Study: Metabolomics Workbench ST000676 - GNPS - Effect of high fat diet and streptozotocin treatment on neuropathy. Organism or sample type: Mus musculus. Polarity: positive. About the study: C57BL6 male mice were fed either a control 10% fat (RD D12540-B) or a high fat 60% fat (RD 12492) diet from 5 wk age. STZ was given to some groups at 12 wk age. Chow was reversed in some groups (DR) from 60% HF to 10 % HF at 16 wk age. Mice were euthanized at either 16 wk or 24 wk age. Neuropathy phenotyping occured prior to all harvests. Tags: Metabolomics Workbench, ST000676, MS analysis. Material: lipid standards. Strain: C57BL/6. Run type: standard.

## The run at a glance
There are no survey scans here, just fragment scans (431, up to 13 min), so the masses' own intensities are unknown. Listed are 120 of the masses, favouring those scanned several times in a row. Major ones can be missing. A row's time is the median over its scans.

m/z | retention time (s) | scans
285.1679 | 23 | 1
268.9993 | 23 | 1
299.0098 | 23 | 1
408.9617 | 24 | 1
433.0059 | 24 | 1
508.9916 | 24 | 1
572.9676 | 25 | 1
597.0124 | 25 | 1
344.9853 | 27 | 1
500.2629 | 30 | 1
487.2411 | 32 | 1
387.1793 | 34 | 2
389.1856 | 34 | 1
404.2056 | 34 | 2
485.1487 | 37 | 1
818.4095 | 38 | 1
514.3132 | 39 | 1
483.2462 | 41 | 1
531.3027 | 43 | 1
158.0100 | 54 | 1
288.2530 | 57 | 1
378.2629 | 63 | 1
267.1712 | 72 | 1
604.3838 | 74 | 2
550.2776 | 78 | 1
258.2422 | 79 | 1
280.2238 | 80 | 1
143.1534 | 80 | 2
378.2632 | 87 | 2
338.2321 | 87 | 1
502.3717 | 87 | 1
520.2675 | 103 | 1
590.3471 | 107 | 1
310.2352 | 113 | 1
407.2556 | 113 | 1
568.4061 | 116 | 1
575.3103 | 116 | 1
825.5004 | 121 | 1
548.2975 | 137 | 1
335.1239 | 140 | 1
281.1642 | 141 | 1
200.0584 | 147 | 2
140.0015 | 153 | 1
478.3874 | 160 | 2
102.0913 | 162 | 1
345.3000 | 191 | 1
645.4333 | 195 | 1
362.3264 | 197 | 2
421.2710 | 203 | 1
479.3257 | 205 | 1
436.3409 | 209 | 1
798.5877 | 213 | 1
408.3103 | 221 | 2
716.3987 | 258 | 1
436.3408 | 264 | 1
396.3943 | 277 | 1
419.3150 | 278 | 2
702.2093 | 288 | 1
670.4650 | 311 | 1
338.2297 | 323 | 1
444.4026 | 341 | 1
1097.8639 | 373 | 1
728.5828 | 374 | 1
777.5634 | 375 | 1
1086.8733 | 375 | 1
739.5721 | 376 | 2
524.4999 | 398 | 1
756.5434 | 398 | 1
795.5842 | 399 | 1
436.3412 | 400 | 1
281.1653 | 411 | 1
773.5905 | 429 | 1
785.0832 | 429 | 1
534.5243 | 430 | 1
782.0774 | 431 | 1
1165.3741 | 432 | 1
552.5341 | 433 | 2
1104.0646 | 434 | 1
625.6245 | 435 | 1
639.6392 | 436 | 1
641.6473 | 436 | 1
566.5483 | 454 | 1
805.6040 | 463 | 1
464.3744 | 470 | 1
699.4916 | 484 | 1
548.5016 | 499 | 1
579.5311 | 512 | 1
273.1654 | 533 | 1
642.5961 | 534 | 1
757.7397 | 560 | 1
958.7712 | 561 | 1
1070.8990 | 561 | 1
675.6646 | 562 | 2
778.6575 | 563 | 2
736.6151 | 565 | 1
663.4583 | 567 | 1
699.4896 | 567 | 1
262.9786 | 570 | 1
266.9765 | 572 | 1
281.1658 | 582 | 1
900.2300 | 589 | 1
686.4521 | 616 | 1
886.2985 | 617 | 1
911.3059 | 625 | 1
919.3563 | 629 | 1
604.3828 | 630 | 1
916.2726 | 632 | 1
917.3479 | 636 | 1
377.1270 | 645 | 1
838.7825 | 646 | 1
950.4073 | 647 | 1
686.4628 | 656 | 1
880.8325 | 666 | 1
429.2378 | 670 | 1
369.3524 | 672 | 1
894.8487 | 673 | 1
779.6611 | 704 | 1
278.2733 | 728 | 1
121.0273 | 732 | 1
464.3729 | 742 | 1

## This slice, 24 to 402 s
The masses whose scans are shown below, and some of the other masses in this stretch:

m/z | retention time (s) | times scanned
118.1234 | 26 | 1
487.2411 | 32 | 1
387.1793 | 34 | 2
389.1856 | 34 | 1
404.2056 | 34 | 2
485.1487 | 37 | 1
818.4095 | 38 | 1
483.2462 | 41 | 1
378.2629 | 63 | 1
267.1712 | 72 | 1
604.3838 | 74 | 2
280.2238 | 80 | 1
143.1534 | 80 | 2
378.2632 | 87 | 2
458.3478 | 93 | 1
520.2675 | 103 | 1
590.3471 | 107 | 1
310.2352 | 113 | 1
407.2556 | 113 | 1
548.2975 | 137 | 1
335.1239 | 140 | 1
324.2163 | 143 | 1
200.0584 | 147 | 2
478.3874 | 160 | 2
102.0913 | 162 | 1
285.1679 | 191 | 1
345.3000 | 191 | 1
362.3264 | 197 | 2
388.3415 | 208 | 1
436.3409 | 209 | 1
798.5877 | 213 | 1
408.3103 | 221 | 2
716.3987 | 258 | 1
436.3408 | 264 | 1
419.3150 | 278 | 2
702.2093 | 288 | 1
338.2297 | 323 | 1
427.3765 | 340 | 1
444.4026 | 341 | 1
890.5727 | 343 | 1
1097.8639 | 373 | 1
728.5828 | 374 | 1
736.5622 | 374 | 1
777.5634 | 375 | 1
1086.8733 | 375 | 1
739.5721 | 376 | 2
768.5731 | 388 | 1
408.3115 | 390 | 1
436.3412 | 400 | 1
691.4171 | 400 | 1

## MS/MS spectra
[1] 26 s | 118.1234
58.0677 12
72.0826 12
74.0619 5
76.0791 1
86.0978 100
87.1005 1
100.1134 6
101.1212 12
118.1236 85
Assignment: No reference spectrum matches. No confident formula. Mass differences fit CH4O to 86.0978, C2H6O to 72.0826.

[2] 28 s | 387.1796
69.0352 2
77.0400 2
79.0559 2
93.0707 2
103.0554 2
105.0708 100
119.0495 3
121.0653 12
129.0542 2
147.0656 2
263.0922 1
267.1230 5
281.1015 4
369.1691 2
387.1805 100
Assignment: Ion C22H27O6+, likely [M+H]+ of C22H26O6; structure open. (p = 0.91).
Structure candidates for C22H26O6 [M+H]+, most likely first: Cc1ccc(C2OC3COC(c4ccc(C)cc4)OC3C(C(O)CO)O2)cc1, p=0.51 | Cc1ccc(C2OCC(C3OC(c4ccc(C)cc4)OC3C(O)CO)O2)cc1, p=0.05 | Cc1ccc(C2OCC(C(O)C(O)C3COC(c4ccc(C)cc4)O3)O2)cc1, p=0.04 | other, p=0.40
Peak formulas, by exact mass: 387.1805 = C22H27O6+ (precursor) | 281.1015 = C14H17O6+ | 267.1230 = C14H19O5+ | 121.0653 = C8H9O+ | 105.0708 = C8H9+

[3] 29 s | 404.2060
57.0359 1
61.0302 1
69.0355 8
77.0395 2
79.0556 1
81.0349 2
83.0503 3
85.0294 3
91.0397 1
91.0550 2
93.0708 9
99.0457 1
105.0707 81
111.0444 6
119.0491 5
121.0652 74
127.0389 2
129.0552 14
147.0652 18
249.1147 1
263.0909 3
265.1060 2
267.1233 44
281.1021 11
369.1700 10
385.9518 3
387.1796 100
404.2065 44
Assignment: Comes out with scan 2, and together they fit one molecule, C22H26O6, as [M+H]+ there and [M+NH4]+ here. The ion is then C22H30NO6+.
Structure candidates for C22H26O6 [M+NH4]+, most likely first: Cc1ccc(C2OC3COC(c4ccc(C)cc4)OC3C(C(O)CO)O2)cc1, p=0.47 | Cc1cccc(C2OC3COC(c4cccc(C)c4)OC3C(C(O)CO)O2)c1, p=0.06 | Cc1ccccc1C1OC2COC(c3ccccc3C)OC2C(C(O)CO)O1, p=0.05 | Cc1ccc(C2OCC(C3OC(c4ccc(C)cc4)OC3C(O)CO)O2)cc1, p=0.04 | other, p=0.38
Peak formulas, by exact mass: 404.2065 = C22H30NO6+ (precursor) | 387.1796 = C22H27O6+ | 369.1700 = C22H25O5+ | 281.1021 = C14H17O6+ | 267.1233 = C14H19O5+ | 147.0652 = C6H11O4+ | 129.0552 = C6H9O3+ | 121.0652 = C8H9O+ | 119.0491 = C8H7O+ | 111.0444 = C6H7O2+ | 105.0707 = C8H9+

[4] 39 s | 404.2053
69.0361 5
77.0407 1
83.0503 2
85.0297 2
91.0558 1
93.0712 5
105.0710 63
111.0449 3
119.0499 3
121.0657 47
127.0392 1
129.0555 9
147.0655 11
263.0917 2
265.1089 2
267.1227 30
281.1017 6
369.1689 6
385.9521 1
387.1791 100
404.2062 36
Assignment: Elutes with scan 2, and the two masses fit one molecule, C22H26O6, as [M+H]+ there and [M+NH4]+ here. So this ion is probably C22H30NO6+.
Structure candidates for C22H26O6 [M+NH4]+, most likely first: Cc1ccc(C2OC3COC(c4ccc(C)cc4)OC3C(C(O)CO)O2)cc1, p=0.47 | Cc1cccc(C2OC3COC(c4cccc(C)c4)OC3C(C(O)CO)O2)c1, p=0.06 | Cc1ccccc1C1OC2COC(c3ccccc3C)OC2C(C(O)CO)O1, p=0.05 | Cc1ccc(C2OCC(C3OC(c4ccc(C)cc4)OC3C(O)CO)O2)cc1, p=0.04 | other, p=0.38
Peak formulas, by exact mass: 404.2062 = C22H30NO6+ (precursor) | 387.1791 = C22H27O6+ | 369.1689 = C22H25O5+ | 281.1017 = C14H17O6+ | 267.1227 = C14H19O5+ | 147.0655 = C6H11O4+ | 129.0555 = C6H9O3+ | 121.0657 = C8H9O+

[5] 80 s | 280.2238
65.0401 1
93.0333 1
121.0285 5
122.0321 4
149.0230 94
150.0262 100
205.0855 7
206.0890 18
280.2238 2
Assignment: Ion formula C15H31NNaO2+; adduct and structure open. This ion alone may not settle the call. Much of the strong signal is not assigned to this ion.

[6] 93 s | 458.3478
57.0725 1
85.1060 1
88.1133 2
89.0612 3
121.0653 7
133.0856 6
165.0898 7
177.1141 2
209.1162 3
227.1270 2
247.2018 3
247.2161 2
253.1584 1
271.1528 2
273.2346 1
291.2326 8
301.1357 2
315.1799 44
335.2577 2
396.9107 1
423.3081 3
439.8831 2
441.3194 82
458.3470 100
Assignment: Ion C25H48NO6+, likely [M+NH4]+ of C25H44O6; structure open. (p = 0.99). Class: Benzene and substituted derivatives.
Structure candidates for C25H44O6 [M+NH4]+, most likely first: CCCCCCC(C)(C)c1ccc(OCCOCCOCCOCCOCCO)cc1, p=0.50 | CCCCCCCCCc1ccc(OCCOCCOCCOCCOCCO)cc1, p=0.06 | CCC(C)CCC(CC)c1ccc(OCCOCCOCCOCCOCCO)cc1, p=0.04 | CCCCCC(C)(CC)c1ccc(OCCOCCOCCOCCOCCO)cc1, p=0.04 | other, p=0.36
Peak formulas, by exact mass: 458.3470 = C25H48NO6+ (precursor) | 441.3194 = C25H45O6+ | 315.1799 = C16H27O6+ | 121.0653 = C8H9O+

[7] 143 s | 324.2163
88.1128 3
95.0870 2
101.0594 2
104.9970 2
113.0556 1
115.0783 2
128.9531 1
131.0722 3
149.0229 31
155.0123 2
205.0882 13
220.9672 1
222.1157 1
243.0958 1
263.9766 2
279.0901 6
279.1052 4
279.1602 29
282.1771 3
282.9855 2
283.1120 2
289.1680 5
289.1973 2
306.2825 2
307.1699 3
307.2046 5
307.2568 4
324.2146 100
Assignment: Ion formula C18H30NO4+; adduct and structure open. (p = 0.98).
Peak formulas, by exact mass: 324.2146 = C18H30NO4+ (precursor) | 279.1602 = C16H23O4+ | 149.0229 = C8H5O3+ | 131.0722 = C9H9N+• | 101.0594 = C5H9O2+ | 88.1128 = C5H14N+

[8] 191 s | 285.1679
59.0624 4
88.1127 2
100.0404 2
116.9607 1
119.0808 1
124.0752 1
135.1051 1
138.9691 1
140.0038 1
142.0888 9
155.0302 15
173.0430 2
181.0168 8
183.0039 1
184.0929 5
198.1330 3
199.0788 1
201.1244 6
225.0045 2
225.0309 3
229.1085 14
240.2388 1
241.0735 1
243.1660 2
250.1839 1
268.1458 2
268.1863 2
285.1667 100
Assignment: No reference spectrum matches. No confident formula. Low-mass fragments fit 119.0808 C4H11N2O2+, 88.1127 C5H14N+.

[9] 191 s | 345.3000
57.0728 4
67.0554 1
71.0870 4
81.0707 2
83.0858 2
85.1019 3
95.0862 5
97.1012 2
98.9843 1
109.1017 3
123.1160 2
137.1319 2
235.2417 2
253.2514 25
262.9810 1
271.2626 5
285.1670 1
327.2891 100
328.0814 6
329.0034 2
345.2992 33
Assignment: Ion formula C20H41O4+; adduct and structure open. (p = 1.00). Class: Glycerolipids.
Peak formulas, by exact mass: 345.2992 = C20H41O4+ (precursor) | 327.2891 = C20H39O3+ | 271.2626 = C17H35O2+ | 253.2514 = C17H33O+ | 95.0862 = C7H11+

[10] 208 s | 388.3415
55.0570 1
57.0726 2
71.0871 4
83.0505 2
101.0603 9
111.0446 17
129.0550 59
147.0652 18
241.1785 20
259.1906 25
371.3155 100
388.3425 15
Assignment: Ion formula C22H46NO4+; adduct and structure open. (p = 1.00). Class: Fatty Acyls.
Peak formulas, by exact mass: 388.3425 = C22H46NO4+ (precursor) | 371.3155 = C22H43O4+ | 259.1906 = C14H27O4+ | 147.0652 = C6H11O4+ | 129.0550 = C6H9O3+ | 111.0446 = C6H7O2+ | 101.0603 = C5H9O2+

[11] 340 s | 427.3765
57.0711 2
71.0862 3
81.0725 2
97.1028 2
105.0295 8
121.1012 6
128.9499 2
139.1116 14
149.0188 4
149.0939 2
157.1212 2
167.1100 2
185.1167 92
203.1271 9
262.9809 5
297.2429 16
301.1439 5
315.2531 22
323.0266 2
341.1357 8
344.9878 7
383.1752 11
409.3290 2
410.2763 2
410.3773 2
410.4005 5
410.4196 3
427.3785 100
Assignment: Ion C26H51O4+, likely [M+H]+ of C26H50O4; structure open. (p = 0.96). Class: Fatty Acyls.
Peak formulas, by exact mass: 427.3785 = C26H51O4+ (precursor) | 315.2531 = C18H35O4+ | 297.2429 = C18H33O3+ | 203.1271 = C10H19O4+ | 185.1167 = C10H17O3+ | 139.1116 = C9H15O+ | 121.1012 = C9H13+

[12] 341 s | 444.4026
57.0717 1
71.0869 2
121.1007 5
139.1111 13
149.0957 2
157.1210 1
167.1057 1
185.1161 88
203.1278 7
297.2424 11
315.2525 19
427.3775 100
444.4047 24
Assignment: Comes out with scan 11, and the two masses fit one molecule, C26H50O4, as [M+H]+ there and [M+NH4]+ here. The ion is then C26H54NO4+.
Peak formulas, by exact mass: 444.4047 = C26H54NO4+ (precursor) | 427.3775 = C26H51O4+ | 315.2525 = C18H35O4+ | 203.1278 = C10H19O4+ | 185.1161 = C10H17O3+ | 139.1111 = C9H15O+ | 121.1007 = C9H13+

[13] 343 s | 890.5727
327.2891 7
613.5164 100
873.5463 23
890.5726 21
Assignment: Ion C46H85NO13P+, likely [M+NH4]+ of C46H81O13P; structure open. (p = 0.99). Class: Glycerophospholipids.
Peak formulas, by exact mass: 890.5726 = C46H85NO13P+ (precursor) | 873.5463 = C46H82O13P+ | 613.5164 = C40H69O4+ | 327.2891 = C20H39O3+

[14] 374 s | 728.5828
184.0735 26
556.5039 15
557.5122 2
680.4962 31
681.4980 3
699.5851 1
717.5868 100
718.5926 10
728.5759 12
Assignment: Best ion formula, uncertain: C42H80NO8+. What was isolated is the M+2 isotope of that ion.

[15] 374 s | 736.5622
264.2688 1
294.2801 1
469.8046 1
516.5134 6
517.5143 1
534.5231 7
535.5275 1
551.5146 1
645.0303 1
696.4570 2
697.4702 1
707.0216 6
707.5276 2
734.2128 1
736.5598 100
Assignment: Best ion formula, uncertain: C41H80NNaO6P+. This ion alone may not settle the call. (p = 0.52).
Peak formulas, by exact mass: 736.5598 = C41H80NNaO6P+ (precursor) | 551.5146 = C37H68NaO+ | 294.2801 = C19H36NO+ | 264.2688 = C18H34N+

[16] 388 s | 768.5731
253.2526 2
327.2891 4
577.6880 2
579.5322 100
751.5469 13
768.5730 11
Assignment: Lipid: PG 34:0 (C40H79O10P, [M+NH4]+).
Peak formulas, by exact mass: 768.5730 = C40H83NO10P+ (precursor) | 751.5469 = C40H80O10P+ | 579.5322 = C37H71O4+

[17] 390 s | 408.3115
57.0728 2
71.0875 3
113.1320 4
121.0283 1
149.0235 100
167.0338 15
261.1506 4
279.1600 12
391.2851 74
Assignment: Ion C24H42NO4+, likely [M+NH4]+ of C24H38O4; structure open. (p = 0.87). Class: Benzene and substituted derivatives.
Peak formulas, by exact mass: 391.2851 = C24H39O4+ | 279.1600 = C16H23O4+ | 167.0338 = C8H7O4+ | 149.0235 = C8H5O3+

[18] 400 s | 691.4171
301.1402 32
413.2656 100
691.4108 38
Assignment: Ion formula C40H60NaO8+; adduct and structure open. (p = 0.94).
Peak formulas, by exact mass: 691.4108 = C40H60NaO8+ (precursor) | 413.2656 = C24H38NaO4+ | 301.1402 = C16H22NaO4+

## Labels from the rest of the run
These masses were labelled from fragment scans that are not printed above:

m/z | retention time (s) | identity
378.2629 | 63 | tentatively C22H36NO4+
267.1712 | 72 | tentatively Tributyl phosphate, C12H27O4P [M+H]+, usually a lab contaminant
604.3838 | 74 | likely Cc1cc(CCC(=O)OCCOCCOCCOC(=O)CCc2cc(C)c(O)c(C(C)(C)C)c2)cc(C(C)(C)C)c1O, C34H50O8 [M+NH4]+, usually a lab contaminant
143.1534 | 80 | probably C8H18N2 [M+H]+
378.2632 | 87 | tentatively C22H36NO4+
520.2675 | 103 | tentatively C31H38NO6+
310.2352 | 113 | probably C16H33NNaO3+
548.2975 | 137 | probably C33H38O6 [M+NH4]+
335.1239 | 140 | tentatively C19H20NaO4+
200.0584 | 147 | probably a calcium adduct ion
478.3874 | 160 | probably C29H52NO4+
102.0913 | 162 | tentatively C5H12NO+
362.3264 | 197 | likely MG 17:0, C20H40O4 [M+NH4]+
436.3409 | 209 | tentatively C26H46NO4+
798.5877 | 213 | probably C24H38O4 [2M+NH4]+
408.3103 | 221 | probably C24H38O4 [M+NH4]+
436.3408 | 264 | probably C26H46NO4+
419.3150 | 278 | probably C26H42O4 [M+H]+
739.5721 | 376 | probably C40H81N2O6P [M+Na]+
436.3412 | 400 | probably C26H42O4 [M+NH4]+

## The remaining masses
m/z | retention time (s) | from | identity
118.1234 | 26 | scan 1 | unknown
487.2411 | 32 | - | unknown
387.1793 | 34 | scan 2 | probably C22H26O6 [M+H]+
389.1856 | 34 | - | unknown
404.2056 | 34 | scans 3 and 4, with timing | probably [M+NH4]+ of the molecule that gives 387.1793 (C22H26O6)
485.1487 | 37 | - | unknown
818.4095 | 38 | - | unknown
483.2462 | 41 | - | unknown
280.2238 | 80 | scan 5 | probably C15H31NNaO2+ (the spectrum may be mixed)
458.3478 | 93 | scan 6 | probably C25H44O6 [M+NH4]+
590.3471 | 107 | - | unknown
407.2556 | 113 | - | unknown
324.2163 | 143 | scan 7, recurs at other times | C18H30NO4+ (perhaps background, or a peak's tail)
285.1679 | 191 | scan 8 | unknown
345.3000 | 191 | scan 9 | C20H41O4+
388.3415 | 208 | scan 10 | C22H46NO4+
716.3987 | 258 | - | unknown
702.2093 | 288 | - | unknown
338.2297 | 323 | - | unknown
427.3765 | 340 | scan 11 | probably C26H50O4 [M+H]+
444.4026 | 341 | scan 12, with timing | probably [M+NH4]+ of the molecule that gives 427.3765 (C26H50O4)
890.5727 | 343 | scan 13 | probably C46H81O13P [M+NH4]+
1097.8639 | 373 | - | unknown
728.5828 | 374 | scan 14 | perhaps an isotope peak of C42H80NO8+
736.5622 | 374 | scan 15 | tentatively C41H80NNaO6P+
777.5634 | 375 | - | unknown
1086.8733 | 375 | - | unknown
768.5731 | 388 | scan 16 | PG 34:0 or its isomer BMP, C40H79O10P [M+NH4]+
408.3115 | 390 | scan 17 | probably C24H38O4 [M+NH4]+
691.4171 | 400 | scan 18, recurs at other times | C40H60NaO8+ (perhaps background, or a peak's tail)

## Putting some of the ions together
- At 34 s, 2 masses probably come from one molecule, C22H26O6: 387.1793 [M+H]+ and 404.2056 [M+NH4]+.
- At 340 s, 2 masses probably come from one molecule, C26H50O4: 427.3765 [M+H]+ and 444.4026 [M+NH4]+.